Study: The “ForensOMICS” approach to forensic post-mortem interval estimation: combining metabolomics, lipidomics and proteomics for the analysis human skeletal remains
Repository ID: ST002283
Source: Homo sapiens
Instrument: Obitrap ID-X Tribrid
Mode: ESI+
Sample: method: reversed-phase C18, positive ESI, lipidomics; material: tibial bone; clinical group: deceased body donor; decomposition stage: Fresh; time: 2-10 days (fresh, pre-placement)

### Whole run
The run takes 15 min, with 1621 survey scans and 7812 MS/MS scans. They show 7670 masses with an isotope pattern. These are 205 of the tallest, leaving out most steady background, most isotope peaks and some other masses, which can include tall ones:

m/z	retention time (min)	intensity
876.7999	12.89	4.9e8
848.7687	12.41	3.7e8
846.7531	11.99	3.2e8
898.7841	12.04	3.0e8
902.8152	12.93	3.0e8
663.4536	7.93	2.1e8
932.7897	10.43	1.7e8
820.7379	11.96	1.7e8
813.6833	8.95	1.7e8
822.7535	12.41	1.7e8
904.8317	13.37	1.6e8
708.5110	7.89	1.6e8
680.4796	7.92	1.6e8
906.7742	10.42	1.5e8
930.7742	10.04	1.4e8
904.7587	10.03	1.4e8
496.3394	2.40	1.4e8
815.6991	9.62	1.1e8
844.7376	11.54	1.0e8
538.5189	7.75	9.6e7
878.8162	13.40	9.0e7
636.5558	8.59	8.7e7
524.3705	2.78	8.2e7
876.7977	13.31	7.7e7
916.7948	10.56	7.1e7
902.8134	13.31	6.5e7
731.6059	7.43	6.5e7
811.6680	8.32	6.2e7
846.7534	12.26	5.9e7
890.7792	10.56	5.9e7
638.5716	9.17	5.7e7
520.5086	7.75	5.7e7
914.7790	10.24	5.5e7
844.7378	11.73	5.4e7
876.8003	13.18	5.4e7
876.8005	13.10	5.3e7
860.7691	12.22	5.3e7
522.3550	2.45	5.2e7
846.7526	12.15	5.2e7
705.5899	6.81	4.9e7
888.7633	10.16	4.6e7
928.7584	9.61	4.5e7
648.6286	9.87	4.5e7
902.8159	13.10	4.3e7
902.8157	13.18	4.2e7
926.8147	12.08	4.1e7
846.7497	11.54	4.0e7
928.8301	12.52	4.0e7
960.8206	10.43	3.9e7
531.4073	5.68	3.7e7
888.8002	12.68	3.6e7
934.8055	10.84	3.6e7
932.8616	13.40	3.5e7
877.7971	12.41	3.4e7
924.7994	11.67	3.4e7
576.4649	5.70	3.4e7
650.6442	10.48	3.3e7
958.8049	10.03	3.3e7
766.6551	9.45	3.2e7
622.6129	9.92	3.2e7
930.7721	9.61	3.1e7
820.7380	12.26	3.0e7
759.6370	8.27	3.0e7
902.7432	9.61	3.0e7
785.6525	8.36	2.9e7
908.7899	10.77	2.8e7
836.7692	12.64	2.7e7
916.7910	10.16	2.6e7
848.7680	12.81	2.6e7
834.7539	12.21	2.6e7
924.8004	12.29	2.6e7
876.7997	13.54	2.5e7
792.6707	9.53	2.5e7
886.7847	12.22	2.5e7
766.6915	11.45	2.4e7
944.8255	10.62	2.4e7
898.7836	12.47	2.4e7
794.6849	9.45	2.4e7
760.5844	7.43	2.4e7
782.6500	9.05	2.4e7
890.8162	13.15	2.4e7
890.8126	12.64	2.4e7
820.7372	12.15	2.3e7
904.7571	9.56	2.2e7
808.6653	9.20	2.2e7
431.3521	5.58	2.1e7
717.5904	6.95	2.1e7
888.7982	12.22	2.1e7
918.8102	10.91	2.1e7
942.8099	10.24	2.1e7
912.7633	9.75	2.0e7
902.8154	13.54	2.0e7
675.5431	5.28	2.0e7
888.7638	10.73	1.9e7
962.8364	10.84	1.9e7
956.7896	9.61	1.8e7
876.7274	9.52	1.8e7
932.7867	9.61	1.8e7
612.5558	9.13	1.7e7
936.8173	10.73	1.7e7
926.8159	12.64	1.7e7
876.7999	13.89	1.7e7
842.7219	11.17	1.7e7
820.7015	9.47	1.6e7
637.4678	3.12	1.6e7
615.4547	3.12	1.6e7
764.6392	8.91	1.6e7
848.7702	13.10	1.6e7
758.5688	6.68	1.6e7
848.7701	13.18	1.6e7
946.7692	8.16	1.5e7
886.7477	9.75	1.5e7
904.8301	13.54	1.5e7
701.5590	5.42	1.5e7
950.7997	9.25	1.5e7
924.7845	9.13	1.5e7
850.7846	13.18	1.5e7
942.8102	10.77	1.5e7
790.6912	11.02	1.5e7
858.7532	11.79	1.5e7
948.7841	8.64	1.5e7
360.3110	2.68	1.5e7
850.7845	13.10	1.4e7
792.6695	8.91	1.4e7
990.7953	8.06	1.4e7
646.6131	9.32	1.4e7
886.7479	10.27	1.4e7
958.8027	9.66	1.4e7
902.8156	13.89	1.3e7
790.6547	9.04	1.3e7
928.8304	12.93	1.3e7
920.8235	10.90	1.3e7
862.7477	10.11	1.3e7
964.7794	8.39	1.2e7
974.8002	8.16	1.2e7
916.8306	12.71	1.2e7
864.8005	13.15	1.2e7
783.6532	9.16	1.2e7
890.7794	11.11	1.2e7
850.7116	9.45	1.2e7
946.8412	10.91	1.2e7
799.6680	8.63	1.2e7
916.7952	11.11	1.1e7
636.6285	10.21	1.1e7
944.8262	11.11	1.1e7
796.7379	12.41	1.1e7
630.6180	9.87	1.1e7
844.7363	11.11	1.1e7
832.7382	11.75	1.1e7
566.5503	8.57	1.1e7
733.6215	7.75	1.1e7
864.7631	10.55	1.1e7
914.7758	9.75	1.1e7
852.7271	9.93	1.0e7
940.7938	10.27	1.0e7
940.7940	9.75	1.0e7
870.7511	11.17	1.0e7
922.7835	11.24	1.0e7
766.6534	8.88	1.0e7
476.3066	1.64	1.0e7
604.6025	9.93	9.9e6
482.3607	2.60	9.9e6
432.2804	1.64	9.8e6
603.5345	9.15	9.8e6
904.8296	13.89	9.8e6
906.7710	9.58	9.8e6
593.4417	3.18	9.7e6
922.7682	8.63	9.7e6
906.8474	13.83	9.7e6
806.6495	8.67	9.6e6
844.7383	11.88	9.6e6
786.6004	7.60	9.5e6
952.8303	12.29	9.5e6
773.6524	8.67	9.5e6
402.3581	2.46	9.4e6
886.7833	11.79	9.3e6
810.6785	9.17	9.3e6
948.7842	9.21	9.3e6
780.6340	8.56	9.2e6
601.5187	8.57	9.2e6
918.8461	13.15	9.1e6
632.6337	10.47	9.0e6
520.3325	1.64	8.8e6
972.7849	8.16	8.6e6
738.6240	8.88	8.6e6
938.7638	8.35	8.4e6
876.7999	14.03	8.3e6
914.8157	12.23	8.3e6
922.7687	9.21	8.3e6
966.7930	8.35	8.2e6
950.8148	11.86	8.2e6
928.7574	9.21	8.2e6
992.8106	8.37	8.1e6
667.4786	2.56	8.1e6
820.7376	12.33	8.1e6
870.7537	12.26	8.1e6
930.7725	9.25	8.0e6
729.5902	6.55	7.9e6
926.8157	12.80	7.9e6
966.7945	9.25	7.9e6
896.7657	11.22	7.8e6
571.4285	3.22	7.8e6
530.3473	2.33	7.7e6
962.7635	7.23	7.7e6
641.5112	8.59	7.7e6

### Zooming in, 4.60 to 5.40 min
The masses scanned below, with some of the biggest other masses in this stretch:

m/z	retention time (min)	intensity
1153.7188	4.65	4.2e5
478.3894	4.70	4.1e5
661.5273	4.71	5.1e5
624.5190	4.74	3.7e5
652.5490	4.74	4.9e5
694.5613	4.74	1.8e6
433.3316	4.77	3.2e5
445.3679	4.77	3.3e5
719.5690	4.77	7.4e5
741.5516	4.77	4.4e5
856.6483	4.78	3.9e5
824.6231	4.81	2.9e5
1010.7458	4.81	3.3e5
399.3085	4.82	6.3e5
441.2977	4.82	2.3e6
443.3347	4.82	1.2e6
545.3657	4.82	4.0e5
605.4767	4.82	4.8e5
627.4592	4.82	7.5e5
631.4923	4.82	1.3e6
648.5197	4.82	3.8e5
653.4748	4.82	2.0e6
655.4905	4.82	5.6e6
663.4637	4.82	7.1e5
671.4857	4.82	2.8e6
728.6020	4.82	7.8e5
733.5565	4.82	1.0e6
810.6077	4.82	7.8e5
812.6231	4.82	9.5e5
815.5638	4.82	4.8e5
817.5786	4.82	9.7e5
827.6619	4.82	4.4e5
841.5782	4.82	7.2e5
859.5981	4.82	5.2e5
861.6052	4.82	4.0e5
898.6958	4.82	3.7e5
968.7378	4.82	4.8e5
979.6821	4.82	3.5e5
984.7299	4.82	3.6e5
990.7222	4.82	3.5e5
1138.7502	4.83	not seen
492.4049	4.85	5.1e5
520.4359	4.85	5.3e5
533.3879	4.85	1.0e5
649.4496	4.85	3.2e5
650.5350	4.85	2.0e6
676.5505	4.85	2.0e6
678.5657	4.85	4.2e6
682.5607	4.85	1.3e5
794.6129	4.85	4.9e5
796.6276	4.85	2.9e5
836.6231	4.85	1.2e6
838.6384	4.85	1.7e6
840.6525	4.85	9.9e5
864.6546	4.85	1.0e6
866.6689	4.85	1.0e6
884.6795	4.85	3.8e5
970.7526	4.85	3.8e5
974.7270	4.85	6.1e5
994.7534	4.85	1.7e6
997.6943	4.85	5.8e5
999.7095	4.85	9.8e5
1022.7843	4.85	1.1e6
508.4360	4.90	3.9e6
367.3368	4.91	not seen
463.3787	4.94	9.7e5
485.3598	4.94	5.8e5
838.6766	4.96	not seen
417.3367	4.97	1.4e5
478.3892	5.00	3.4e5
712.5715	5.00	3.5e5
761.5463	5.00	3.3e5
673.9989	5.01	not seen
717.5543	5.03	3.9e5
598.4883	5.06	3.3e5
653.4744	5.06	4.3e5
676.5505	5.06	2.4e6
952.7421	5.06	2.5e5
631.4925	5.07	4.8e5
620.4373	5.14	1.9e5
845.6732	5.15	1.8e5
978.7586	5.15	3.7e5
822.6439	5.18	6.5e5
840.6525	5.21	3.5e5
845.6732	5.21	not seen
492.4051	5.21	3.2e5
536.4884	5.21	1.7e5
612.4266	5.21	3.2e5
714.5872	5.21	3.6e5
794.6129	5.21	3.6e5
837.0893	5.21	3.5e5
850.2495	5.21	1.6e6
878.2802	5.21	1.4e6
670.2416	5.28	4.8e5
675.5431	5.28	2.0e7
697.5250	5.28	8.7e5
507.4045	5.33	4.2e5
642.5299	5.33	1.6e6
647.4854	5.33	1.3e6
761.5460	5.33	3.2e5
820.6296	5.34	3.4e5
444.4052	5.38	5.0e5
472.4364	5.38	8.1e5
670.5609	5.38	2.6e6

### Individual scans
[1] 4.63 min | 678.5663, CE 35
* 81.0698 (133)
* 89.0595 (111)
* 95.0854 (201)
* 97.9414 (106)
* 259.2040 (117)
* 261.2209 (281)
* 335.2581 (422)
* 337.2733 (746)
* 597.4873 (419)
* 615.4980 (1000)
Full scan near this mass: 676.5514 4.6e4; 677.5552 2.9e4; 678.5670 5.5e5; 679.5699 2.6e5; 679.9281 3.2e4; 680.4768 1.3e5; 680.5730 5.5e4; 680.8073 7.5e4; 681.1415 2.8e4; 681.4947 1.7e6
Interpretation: Likely formula C41H72O6 ([M+NH4]+, ion C41H76NO6+). Confidence 0.95.
Peak formulas, by exact mass: 615.4980 C39H67O5+ | 597.4873 C39H65O4+ | 337.2733 C21H37O3+ | 335.2581 C21H35O3+ | 261.2209 C18H29O+ | 259.2040 C18H27O+ | 95.0854 C7H11+ | 81.0698 C6H9+

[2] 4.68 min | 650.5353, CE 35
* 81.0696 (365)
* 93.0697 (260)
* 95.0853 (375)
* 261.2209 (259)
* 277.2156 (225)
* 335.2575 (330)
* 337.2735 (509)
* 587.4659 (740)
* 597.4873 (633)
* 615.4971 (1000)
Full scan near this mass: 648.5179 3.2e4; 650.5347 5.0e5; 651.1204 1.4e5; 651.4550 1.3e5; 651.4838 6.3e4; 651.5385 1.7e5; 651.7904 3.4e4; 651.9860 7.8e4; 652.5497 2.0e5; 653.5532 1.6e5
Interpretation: Likely formula C39H68O6 ([M+NH4]+, ion C39H72NO6+). Confidence 0.72.
Peak formulas, by exact mass: 615.4971 C39H67O5+ (loss of H2O + NH3) | 597.4873 C39H65O4+ (loss of 2 H2O + NH3) | 587.4659 C37H63O5+ | 337.2735 C21H37O3+ | 335.2575 C21H35O3+ | 277.2156 C18H29O2+ | 261.2209 C18H29O+ | 95.0853 C7H11+ | 93.0697 C7H9+ | 81.0696 C6H9+

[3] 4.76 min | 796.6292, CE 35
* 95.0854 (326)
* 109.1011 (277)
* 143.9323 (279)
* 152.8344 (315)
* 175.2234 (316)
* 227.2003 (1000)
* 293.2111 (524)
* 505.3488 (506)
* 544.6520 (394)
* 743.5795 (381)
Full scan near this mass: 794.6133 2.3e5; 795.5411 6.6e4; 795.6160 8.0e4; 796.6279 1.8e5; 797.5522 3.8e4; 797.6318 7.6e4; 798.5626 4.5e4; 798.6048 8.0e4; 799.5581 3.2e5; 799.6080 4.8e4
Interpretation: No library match. No formula scored well. Fragments with one fitting formula: 109.1011 C8H13+, 95.0854 C7H11+.

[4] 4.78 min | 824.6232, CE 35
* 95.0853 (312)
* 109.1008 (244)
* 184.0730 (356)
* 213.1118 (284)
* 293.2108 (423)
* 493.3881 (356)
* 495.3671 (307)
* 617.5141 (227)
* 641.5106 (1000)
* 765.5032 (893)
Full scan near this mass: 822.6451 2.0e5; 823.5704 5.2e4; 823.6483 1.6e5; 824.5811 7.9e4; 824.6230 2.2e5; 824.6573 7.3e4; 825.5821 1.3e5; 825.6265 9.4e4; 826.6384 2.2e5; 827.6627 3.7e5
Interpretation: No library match. No formula scored well. Fragments with one fitting formula: 109.1008 C8H13+, 95.0853 C7H11+.

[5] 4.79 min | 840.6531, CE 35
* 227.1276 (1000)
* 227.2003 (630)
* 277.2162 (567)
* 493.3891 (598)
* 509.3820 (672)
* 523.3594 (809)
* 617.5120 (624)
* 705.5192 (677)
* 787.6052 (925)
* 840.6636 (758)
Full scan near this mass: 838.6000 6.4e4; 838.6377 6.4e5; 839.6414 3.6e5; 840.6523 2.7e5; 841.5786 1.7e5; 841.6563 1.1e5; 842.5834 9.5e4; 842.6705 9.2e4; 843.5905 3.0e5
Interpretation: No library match. No formula scored well.

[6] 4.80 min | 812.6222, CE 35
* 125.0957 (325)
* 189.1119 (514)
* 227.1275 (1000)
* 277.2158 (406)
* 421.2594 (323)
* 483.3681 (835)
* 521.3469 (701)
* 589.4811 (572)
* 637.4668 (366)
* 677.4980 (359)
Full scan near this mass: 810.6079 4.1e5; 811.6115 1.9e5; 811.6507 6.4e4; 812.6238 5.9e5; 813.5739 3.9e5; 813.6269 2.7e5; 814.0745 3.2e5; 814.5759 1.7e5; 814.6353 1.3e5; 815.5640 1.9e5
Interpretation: Best ion formula, uncertain: C46H86NO10+. Confidence 0.83.
Peak formulas, by exact mass: 637.4668 C37H65O8+ | 589.4811 C37H65O5+ | 483.3681 C28H51O6+ | 421.2594 C27H35NO3+• | 277.2158 C18H29O2+ | 227.1275 C12H19O4+ | 189.1119 C9H17O4+ | 125.0957 C8H13O+

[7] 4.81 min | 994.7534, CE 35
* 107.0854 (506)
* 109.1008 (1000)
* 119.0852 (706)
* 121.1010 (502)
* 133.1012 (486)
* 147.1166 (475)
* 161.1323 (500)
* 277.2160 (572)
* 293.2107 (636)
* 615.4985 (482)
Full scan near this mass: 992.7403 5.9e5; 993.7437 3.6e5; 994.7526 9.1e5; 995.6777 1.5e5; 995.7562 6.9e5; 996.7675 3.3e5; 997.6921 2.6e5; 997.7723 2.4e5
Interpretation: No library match. No formula scored well. Fragments with one fitting formula: 161.1323 C12H17+, 147.1166 C11H15+, 133.1012 C10H13+, 121.1010 C9H13+, 119.0852 C9H11+, 109.1008 C8H13+, 107.0854 C8H11+.

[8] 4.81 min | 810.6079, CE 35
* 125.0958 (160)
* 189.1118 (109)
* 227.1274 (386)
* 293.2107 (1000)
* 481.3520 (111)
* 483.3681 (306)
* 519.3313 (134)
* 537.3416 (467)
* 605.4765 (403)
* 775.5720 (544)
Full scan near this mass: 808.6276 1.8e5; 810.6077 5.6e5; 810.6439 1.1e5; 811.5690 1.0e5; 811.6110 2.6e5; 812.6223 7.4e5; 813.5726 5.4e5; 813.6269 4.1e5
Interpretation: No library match. No formula scored well. Fragments with one fitting formula: 125.0958 C8H13O+.

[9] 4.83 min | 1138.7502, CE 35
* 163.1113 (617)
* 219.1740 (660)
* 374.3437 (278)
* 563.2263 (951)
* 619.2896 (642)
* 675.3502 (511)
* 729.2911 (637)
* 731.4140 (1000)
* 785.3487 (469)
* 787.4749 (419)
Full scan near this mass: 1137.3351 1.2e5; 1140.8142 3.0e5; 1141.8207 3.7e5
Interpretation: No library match. No formula scored well. Fragments with one fitting formula: 163.1113 C11H15O+.

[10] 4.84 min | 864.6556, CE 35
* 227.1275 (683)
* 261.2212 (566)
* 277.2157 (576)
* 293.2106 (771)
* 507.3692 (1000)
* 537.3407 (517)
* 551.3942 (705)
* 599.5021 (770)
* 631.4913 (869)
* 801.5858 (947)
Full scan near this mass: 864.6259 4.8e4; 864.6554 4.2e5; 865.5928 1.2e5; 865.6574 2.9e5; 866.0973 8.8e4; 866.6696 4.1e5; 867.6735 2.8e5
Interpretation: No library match. No formula scored well.

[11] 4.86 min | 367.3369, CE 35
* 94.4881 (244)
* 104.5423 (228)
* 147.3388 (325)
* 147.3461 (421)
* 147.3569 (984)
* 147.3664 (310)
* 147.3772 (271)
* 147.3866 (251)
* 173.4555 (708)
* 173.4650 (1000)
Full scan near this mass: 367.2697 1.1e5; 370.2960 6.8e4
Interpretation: Best ion formula, uncertain: C27H43+. A better scan would help confirm this. Much of the strong signal is not assigned to this ion.

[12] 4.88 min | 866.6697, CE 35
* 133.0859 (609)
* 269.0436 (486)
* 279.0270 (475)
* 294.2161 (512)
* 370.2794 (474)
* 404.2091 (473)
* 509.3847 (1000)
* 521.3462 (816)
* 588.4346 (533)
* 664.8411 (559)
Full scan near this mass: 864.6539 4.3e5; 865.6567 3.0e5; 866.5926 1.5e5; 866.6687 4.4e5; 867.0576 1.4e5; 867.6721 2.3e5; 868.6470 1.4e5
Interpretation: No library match. No formula scored well. Fragments with one fitting formula: 133.0859 C6H13O3+.

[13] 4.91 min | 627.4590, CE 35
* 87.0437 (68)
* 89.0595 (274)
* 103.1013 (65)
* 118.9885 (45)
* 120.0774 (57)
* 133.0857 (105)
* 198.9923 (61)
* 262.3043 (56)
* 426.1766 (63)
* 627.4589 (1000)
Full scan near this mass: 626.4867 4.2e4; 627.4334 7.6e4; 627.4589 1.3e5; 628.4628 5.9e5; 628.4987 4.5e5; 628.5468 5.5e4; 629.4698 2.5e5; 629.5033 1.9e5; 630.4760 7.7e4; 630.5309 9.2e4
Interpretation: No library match. No formula scored well. Fragments with one fitting formula: 133.0857 C6H13O3+, 89.0595 C4H9O2+, 87.0437 C4H7O2+.

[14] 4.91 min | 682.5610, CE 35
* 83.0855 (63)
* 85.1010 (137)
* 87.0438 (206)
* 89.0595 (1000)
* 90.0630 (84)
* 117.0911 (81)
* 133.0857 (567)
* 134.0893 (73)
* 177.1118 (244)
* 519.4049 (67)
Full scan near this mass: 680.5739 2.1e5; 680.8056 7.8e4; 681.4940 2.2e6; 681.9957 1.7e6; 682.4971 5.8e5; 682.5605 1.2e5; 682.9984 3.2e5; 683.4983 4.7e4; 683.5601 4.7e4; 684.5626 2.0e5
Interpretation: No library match. No formula scored well. Fragments with one fitting formula: 133.0857 C6H13O3+, 117.0911 C6H13O2+, 89.0595 C4H9O2+, 87.0438 C4H7O2+, 85.1010 C6H13+, 83.0855 C6H11+. The spectrum may be mixed.

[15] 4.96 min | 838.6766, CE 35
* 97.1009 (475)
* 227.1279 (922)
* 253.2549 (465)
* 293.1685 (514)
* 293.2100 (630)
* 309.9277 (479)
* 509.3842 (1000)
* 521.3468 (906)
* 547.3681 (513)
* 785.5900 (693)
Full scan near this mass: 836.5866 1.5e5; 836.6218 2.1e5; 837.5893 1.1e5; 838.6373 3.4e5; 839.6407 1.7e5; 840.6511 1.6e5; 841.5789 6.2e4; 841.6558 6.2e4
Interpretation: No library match. No formula scored well. Fragments with one fitting formula: 97.1009 C7H13+.

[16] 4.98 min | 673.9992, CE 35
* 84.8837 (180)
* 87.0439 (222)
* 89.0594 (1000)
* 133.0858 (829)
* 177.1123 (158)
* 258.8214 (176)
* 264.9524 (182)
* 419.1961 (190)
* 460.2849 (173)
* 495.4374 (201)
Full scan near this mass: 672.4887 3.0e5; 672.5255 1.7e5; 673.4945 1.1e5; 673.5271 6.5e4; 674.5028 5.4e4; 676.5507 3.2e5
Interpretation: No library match. No formula scored well. Fragments with one fitting formula: 133.0858 C6H13O3+, 89.0594 C4H9O2+, 87.0439 C4H7O2+.

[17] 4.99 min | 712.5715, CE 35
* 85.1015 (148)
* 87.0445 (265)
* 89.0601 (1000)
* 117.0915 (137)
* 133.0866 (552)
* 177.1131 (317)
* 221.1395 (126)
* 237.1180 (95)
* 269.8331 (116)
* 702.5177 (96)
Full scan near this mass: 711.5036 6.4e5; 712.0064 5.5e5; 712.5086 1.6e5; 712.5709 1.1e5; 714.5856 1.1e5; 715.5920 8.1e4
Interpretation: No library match. No formula scored well. Fragments with one fitting formula: 89.0601 C4H9O2+, 85.1015 C6H13+. The spectrum may be mixed.

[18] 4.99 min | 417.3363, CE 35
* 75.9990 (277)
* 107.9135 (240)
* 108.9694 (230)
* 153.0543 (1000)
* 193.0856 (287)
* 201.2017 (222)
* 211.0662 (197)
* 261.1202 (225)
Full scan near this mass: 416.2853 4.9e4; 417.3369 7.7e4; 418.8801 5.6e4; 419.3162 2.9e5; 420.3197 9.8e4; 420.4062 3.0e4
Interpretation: Best ion formula, uncertain: C27H45O3+. Much of the strong signal is not assigned to this ion.

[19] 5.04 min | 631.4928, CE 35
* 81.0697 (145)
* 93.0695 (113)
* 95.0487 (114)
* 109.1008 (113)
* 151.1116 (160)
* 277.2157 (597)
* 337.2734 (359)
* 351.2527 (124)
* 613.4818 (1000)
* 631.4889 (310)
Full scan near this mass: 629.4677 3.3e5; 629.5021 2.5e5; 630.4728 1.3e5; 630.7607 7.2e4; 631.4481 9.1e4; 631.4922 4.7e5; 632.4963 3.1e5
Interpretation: Best ion formula, uncertain: C39H67O6+. The call may need more than this one scan. Confidence 0.74.
Peak formulas, by exact mass: 631.4889 C39H67O6+ precursor | 613.4818 C39H65O5+ (loss of H2O) | 351.2527 C21H35O4+ | 337.2734 C21H37O3+ | 277.2157 C18H29O2+ | 151.1116 C10H15O+ | 109.1008 C8H13+ | 95.0487 C6H7O+ | 93.0695 C7H9+ | 81.0697 C6H9+

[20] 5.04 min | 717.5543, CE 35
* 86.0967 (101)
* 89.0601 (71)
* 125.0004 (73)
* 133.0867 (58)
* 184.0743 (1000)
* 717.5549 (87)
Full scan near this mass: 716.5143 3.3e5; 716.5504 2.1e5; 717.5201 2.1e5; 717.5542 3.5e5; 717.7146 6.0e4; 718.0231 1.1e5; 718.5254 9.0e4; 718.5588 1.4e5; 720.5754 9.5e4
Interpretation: Likely formula C39H77N2O7P ([M+H]+, ion C39H78N2O7P+). Confidence 0.85. The spectrum may be mixed.
Peak formulas, by exact mass: 717.5549 C39H78N2O7P+ precursor | 125.0004 C2H6O4P+ | 86.0967 C5H12N+

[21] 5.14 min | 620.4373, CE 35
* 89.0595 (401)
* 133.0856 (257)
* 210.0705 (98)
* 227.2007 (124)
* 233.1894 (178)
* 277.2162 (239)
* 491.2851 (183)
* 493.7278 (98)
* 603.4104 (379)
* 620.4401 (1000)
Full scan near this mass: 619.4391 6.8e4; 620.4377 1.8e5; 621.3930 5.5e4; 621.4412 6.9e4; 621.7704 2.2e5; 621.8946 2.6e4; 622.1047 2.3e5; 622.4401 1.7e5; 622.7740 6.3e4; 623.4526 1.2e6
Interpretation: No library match. No formula scored well. Neutral losses: NH3 to 603.4104. Fragments with one fitting formula: 133.0856 C6H13O3+, 89.0595 C4H9O2+.

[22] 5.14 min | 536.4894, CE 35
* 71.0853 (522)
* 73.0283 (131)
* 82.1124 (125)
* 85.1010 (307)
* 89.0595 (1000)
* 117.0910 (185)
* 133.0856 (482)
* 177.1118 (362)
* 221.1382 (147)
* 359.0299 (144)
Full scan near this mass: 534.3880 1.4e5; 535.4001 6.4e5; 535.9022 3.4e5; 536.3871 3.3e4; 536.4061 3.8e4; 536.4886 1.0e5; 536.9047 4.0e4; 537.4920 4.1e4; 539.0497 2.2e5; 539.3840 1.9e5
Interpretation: Likely formula C30H62O6 ([M+NH4]+, ion C30H66NO6+). Confidence 0.91.
Peak formulas, by exact mass: 117.0910 C6H13O2+ | 85.1010 C6H13+ | 73.0283 C3H5O2+ | 71.0853 C5H11+
Structure candidates for C30H62O6 [M+NH4]+, most likely first: CCCCCCCCCCCCCCCCCCCCOCCOCCOCCOCCOCCO (in silico) 0.17 | something else 0.83

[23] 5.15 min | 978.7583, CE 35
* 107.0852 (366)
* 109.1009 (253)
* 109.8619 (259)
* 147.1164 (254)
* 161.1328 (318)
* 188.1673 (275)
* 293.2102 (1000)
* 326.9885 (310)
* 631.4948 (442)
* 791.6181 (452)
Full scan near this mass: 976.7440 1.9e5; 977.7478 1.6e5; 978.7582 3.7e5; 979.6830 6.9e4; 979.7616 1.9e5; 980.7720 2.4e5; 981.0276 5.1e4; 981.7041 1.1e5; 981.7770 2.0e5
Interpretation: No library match. No formula scored well. Fragments with one fitting formula: 147.1164 C11H15+, 109.1009 C8H13+, 107.0852 C8H11+.

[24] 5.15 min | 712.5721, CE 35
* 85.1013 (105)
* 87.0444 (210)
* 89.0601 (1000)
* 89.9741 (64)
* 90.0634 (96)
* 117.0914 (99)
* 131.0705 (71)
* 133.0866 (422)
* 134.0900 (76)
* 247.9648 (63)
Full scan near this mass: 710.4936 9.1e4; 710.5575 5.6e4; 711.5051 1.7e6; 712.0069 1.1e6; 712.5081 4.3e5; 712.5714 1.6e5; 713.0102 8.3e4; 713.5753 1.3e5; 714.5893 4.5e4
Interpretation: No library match. No formula scored well. Fragments with one fitting formula: 131.0705 C6H11O3+, 87.0444 C4H7O2+, 85.1013 C6H13+. The spectrum may be mixed.

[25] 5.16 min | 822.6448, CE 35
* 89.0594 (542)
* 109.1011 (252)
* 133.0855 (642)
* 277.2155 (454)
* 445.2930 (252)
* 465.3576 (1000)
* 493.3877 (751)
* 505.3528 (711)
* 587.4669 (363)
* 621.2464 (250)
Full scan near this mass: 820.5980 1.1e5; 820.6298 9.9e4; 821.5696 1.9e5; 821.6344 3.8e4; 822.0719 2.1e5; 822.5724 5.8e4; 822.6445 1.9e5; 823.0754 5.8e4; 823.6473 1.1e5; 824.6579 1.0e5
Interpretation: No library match. No formula scored well. Fragments with one fitting formula: 133.0855 C6H13O3+, 109.1011 C8H13+, 89.0594 C4H9O2+. The spectrum may be mixed.

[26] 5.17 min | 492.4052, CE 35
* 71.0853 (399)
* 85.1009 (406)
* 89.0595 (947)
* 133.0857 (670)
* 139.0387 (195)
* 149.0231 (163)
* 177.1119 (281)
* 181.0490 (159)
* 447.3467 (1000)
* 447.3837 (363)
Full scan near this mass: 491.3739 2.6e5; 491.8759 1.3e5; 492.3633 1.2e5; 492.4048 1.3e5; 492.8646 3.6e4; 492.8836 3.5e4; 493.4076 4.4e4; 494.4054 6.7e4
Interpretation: Best ion formula, uncertain: C30H54NO4+. The call may need more than this one scan. Confidence 0.57. The spectrum may be mixed.
Peak formulas, by exact mass: 447.3837 C29H51O3+ (loss of CH3NO) | 447.3467 C28H47O4+ (loss of C2H7N) | 181.0490 C9H9O4+ | 149.0231 C8H5O3+ | 139.0387 C7H7O3+ | 85.1009 C6H13+ | 71.0853 C5H11+

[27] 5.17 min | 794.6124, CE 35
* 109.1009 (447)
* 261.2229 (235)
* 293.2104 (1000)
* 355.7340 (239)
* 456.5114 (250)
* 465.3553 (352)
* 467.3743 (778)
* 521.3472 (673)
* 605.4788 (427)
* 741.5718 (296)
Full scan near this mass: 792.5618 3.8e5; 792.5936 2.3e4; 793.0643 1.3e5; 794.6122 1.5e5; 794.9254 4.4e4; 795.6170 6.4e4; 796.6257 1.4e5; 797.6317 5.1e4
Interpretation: Best ion formula, uncertain: C46H84NO9+. Another ion of the same compound would help confirm this.

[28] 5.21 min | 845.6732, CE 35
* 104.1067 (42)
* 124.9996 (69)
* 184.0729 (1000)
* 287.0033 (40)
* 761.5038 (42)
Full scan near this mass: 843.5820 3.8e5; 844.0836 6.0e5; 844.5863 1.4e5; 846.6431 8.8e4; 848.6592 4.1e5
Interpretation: Best ion formula, uncertain: C47H94N2O8P+.
Peak formulas, by exact mass: 184.0729 C5H15NO4P+ | 124.9996 C2H6O4P+ | 104.1067 C5H14NO+

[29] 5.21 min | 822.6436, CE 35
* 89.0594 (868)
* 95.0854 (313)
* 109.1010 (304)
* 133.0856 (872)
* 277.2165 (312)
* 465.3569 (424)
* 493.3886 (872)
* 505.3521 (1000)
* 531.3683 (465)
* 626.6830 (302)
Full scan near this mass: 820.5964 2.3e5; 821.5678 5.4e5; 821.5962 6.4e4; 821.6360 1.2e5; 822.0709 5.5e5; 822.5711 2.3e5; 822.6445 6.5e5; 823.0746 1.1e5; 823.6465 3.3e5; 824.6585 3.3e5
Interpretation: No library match. No formula scored well. Fragments with one fitting formula: 133.0856 C6H13O3+, 109.1010 C8H13+, 95.0854 C7H11+, 89.0594 C4H9O2+. The spectrum may be mixed.

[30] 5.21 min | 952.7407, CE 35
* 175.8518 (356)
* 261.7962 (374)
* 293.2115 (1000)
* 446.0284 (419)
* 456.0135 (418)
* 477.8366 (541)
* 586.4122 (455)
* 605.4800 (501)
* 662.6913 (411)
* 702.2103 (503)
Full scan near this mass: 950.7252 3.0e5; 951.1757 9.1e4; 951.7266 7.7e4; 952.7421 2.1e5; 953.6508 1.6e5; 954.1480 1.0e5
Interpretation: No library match. No formula scored well.

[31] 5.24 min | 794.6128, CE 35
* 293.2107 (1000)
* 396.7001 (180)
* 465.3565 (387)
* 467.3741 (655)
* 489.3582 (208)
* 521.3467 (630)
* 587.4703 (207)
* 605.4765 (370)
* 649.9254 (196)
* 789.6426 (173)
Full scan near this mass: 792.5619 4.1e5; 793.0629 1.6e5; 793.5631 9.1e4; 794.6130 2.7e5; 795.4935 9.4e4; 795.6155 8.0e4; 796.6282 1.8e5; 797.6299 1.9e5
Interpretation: Best ion formula, uncertain: C46H84NO9+. Another ion of the same compound would help confirm this. Confidence 0.69.
Peak formulas, by exact mass: 605.4765 C37H65O6+ | 521.3467 C30H49O7+ | 465.3565 C28H49O5+ | 293.2107 C18H29O3+

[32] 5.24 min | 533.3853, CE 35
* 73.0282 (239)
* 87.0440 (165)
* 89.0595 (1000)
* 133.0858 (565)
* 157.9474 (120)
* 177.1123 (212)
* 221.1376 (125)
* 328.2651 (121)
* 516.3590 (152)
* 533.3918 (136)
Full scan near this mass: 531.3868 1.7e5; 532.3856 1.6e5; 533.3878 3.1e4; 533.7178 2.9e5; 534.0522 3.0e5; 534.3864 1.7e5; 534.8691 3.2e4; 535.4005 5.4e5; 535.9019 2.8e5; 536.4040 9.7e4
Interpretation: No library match. No formula scored well. Fragments with one fitting formula: 133.0858 C6H13O3+, 89.0595 C4H9O2+, 87.0440 C4H7O2+, 73.0282 C3H5O2+. The spectrum may be mixed.

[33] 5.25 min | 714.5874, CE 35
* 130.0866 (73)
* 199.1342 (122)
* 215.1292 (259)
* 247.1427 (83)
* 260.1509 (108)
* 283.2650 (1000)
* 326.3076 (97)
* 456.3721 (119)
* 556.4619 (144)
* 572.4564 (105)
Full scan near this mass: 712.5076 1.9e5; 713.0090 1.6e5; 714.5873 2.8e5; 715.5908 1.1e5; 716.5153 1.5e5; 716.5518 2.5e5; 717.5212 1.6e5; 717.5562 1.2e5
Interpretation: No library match. No formula scored well.

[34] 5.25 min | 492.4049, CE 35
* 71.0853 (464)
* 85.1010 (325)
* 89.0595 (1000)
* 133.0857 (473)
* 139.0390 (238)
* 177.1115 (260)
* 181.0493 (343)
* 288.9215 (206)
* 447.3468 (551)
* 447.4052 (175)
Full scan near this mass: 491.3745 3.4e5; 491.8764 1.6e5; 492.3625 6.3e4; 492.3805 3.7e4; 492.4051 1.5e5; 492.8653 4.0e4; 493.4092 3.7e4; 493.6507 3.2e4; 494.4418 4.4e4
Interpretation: Best ion formula, uncertain: C30H54NO4+. The call may need more than this one scan. Confidence 0.63. The spectrum may be mixed.
Peak formulas, by exact mass: 447.4052 C29H53NO2+• | 447.3468 C28H47O4+ (loss of C2H7N) | 181.0493 C9H9O4+ | 139.0390 C7H7O3+ | 85.1010 C6H13+ | 71.0853 C5H11+

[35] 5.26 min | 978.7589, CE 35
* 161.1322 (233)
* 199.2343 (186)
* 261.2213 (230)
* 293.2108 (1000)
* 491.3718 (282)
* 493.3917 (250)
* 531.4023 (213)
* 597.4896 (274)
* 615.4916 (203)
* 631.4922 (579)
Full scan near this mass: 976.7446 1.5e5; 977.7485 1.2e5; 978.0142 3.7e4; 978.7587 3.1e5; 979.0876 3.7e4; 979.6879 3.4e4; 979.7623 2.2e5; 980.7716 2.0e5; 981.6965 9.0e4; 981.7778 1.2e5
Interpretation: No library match. No formula scored well. Fragments with one fitting formula: 161.1322 C12H17+.

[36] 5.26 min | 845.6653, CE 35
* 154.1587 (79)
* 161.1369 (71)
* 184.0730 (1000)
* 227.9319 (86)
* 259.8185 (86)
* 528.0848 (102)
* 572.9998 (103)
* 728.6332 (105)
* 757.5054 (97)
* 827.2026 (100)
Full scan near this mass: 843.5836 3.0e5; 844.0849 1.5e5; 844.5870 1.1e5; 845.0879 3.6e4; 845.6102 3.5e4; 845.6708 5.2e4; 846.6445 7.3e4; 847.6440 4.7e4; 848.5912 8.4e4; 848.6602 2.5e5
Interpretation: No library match. No formula scored well. Fragments with one fitting formula: 154.1587 C10H20N+. The spectrum may be mixed.

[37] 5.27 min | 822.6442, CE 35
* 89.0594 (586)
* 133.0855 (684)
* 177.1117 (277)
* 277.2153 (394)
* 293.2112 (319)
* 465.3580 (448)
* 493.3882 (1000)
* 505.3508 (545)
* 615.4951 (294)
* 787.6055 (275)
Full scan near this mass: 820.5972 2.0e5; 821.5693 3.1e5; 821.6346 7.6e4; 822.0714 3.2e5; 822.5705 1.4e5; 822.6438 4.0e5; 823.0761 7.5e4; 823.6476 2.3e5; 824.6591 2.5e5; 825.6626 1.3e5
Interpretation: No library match. No formula scored well. Fragments with one fitting formula: 133.0855 C6H13O3+, 89.0594 C4H9O2+. The spectrum may be mixed.

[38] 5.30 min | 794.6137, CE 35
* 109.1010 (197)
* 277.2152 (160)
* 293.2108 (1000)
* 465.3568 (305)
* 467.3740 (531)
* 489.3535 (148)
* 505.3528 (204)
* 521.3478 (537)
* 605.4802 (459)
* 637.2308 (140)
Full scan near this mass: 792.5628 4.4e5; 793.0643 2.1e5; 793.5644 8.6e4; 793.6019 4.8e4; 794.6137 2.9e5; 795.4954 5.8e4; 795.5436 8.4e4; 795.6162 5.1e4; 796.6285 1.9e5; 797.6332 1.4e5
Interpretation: Best ion formula, uncertain: C46H84NO9+. Another ion of the same compound would help confirm this. Confidence 0.69.
Peak formulas, by exact mass: 521.3478 C30H49O7+ | 505.3528 C30H49O6+ | 465.3568 C28H49O5+ | 293.2108 C18H29O3+ | 277.2152 C18H29O2+ | 109.1010 C8H13+

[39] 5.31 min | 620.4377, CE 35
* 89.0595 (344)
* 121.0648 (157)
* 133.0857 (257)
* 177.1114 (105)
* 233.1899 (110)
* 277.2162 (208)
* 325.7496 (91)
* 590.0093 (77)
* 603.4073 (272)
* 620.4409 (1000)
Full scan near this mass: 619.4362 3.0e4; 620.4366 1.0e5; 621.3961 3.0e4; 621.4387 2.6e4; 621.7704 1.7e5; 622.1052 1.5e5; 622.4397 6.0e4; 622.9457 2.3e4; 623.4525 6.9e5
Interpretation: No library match. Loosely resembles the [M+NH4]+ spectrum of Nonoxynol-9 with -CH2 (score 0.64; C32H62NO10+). No formula scored well. Fragments with one fitting formula: 133.0857 C6H13O3+, 121.0648 C8H9O+, 89.0595 C4H9O2+.

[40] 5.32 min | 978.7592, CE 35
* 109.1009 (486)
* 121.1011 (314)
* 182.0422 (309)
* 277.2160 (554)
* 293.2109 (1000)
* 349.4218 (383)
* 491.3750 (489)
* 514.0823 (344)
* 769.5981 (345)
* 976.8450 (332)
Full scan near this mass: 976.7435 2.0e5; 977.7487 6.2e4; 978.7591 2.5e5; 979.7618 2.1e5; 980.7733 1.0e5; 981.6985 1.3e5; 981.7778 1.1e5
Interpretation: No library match. No formula scored well. Fragments with one fitting formula: 121.1011 C9H13+, 109.1009 C8H13+.

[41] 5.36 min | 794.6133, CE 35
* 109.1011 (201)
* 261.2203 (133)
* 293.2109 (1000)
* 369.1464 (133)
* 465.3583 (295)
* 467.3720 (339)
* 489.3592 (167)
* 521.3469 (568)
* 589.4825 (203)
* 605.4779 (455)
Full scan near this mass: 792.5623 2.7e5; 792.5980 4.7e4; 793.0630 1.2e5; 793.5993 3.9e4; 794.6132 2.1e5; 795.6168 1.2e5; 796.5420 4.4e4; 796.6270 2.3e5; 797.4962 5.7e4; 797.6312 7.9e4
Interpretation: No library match. No formula scored well. Fragments with one fitting formula: 109.1011 C8H13+.

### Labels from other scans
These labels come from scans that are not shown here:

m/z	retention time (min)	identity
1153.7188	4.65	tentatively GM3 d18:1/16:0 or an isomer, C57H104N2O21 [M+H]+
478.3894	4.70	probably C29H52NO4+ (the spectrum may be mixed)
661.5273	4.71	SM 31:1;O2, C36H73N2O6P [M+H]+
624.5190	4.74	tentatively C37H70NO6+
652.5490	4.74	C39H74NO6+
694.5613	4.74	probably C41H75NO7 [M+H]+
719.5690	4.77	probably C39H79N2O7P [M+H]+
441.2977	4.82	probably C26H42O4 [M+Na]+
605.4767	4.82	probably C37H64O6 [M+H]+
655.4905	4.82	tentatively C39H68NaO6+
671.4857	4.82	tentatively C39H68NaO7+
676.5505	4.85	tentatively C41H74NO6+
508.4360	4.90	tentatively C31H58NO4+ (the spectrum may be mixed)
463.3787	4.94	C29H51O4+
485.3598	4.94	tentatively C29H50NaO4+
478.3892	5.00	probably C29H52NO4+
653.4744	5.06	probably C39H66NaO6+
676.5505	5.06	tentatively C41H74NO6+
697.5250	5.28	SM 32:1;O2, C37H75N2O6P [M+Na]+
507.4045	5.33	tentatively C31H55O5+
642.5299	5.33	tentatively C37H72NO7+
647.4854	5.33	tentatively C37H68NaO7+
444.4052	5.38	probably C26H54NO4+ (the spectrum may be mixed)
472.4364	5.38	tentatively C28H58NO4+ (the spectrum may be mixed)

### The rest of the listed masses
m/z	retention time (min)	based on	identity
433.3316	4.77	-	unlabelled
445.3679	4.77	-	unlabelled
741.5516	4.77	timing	probably [M+Na]+ of the molecule that gives 719.5690 (C39H79N2O7P)
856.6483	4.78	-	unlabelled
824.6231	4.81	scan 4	unlabelled
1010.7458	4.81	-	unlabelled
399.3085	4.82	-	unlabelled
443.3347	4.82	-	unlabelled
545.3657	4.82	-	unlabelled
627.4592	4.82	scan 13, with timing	probably [M+Na]+ of the molecule that gives 605.4767 (C37H64O6)
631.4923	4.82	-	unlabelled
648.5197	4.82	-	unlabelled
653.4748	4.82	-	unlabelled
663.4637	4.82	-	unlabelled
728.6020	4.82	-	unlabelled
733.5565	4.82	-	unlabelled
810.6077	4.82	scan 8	unlabelled
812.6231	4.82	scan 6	tentatively C46H86NO10+
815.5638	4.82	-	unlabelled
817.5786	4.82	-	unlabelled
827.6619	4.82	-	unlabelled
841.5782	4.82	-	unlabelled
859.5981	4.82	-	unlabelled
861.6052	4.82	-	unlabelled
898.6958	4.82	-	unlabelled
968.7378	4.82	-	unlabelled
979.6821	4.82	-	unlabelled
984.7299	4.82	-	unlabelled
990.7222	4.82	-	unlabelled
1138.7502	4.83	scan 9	unlabelled
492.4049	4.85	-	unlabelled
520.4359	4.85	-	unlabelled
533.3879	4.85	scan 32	unlabelled
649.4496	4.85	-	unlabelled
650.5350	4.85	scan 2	probably C39H68O6 [M+NH4]+
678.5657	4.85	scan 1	probably C41H72O6 [M+NH4]+
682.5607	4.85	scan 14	unlabelled
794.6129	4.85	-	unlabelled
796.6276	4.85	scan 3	unlabelled
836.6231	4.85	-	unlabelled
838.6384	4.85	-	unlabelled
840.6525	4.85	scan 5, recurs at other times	unlabelled (perhaps background, or a peak's tail)
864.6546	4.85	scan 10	unlabelled
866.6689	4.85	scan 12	unlabelled
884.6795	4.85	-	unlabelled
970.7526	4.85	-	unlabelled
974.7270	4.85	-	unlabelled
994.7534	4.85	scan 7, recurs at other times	unlabelled (perhaps background, or a peak's tail)
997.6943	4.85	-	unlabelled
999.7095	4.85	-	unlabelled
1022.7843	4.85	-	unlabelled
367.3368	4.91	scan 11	tentatively C27H43+ (the spectrum may be mixed) (not in the survey scan, so doubtful)
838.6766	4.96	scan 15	unlabelled
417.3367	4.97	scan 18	tentatively C27H45O3+ (the spectrum may be mixed)
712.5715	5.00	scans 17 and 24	unlabelled
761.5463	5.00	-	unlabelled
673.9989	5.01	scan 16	unlabelled
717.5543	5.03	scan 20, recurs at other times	probably C39H77N2O7P [M+H]+ (the spectrum may be mixed) (perhaps background, or a peak's tail)
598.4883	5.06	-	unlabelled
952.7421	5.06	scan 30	unlabelled
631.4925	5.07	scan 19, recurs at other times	tentatively C39H67O6+ (perhaps background, or a peak's tail)
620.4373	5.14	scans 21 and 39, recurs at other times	unlabelled (perhaps background, or a peak's tail)
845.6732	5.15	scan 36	unlabelled
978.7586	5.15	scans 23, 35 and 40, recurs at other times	unlabelled (perhaps background, or a peak's tail)
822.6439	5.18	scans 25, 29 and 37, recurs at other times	unlabelled (perhaps background, or a peak's tail)
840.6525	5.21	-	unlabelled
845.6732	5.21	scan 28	tentatively C47H94N2O8P+ (not in the survey scan, so doubtful)
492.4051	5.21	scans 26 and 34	tentatively C30H54NO4+ (the spectrum may be mixed)
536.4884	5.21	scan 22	probably C30H62O6 [M+NH4]+
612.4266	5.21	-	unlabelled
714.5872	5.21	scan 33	unlabelled
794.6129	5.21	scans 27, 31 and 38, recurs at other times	tentatively C46H84NO9+ (perhaps background, or a peak's tail)
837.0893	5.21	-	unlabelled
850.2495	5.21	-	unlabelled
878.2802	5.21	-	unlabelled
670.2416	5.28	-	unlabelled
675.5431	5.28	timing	probably [M+H]+ of the molecule that gives 697.5250 (SM 32:1;O2)
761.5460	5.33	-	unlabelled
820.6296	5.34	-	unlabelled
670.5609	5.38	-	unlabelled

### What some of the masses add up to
- At 4.77 min, 2 masses probably come from one molecule, C39H79N2O7P: 719.5690 [M+H]+ and 741.5516 [M+Na]+.
- At 4.82 min, 2 masses probably come from one molecule, C37H64O6: 605.4767 [M+H]+ and 627.4592 [M+Na]+.
- At 5.28 min, 2 masses probably come from one molecule, SM 32:1;O2 (C37H75N2O6P): 697.5250 [M+Na]+ and 675.5431 [M+H]+.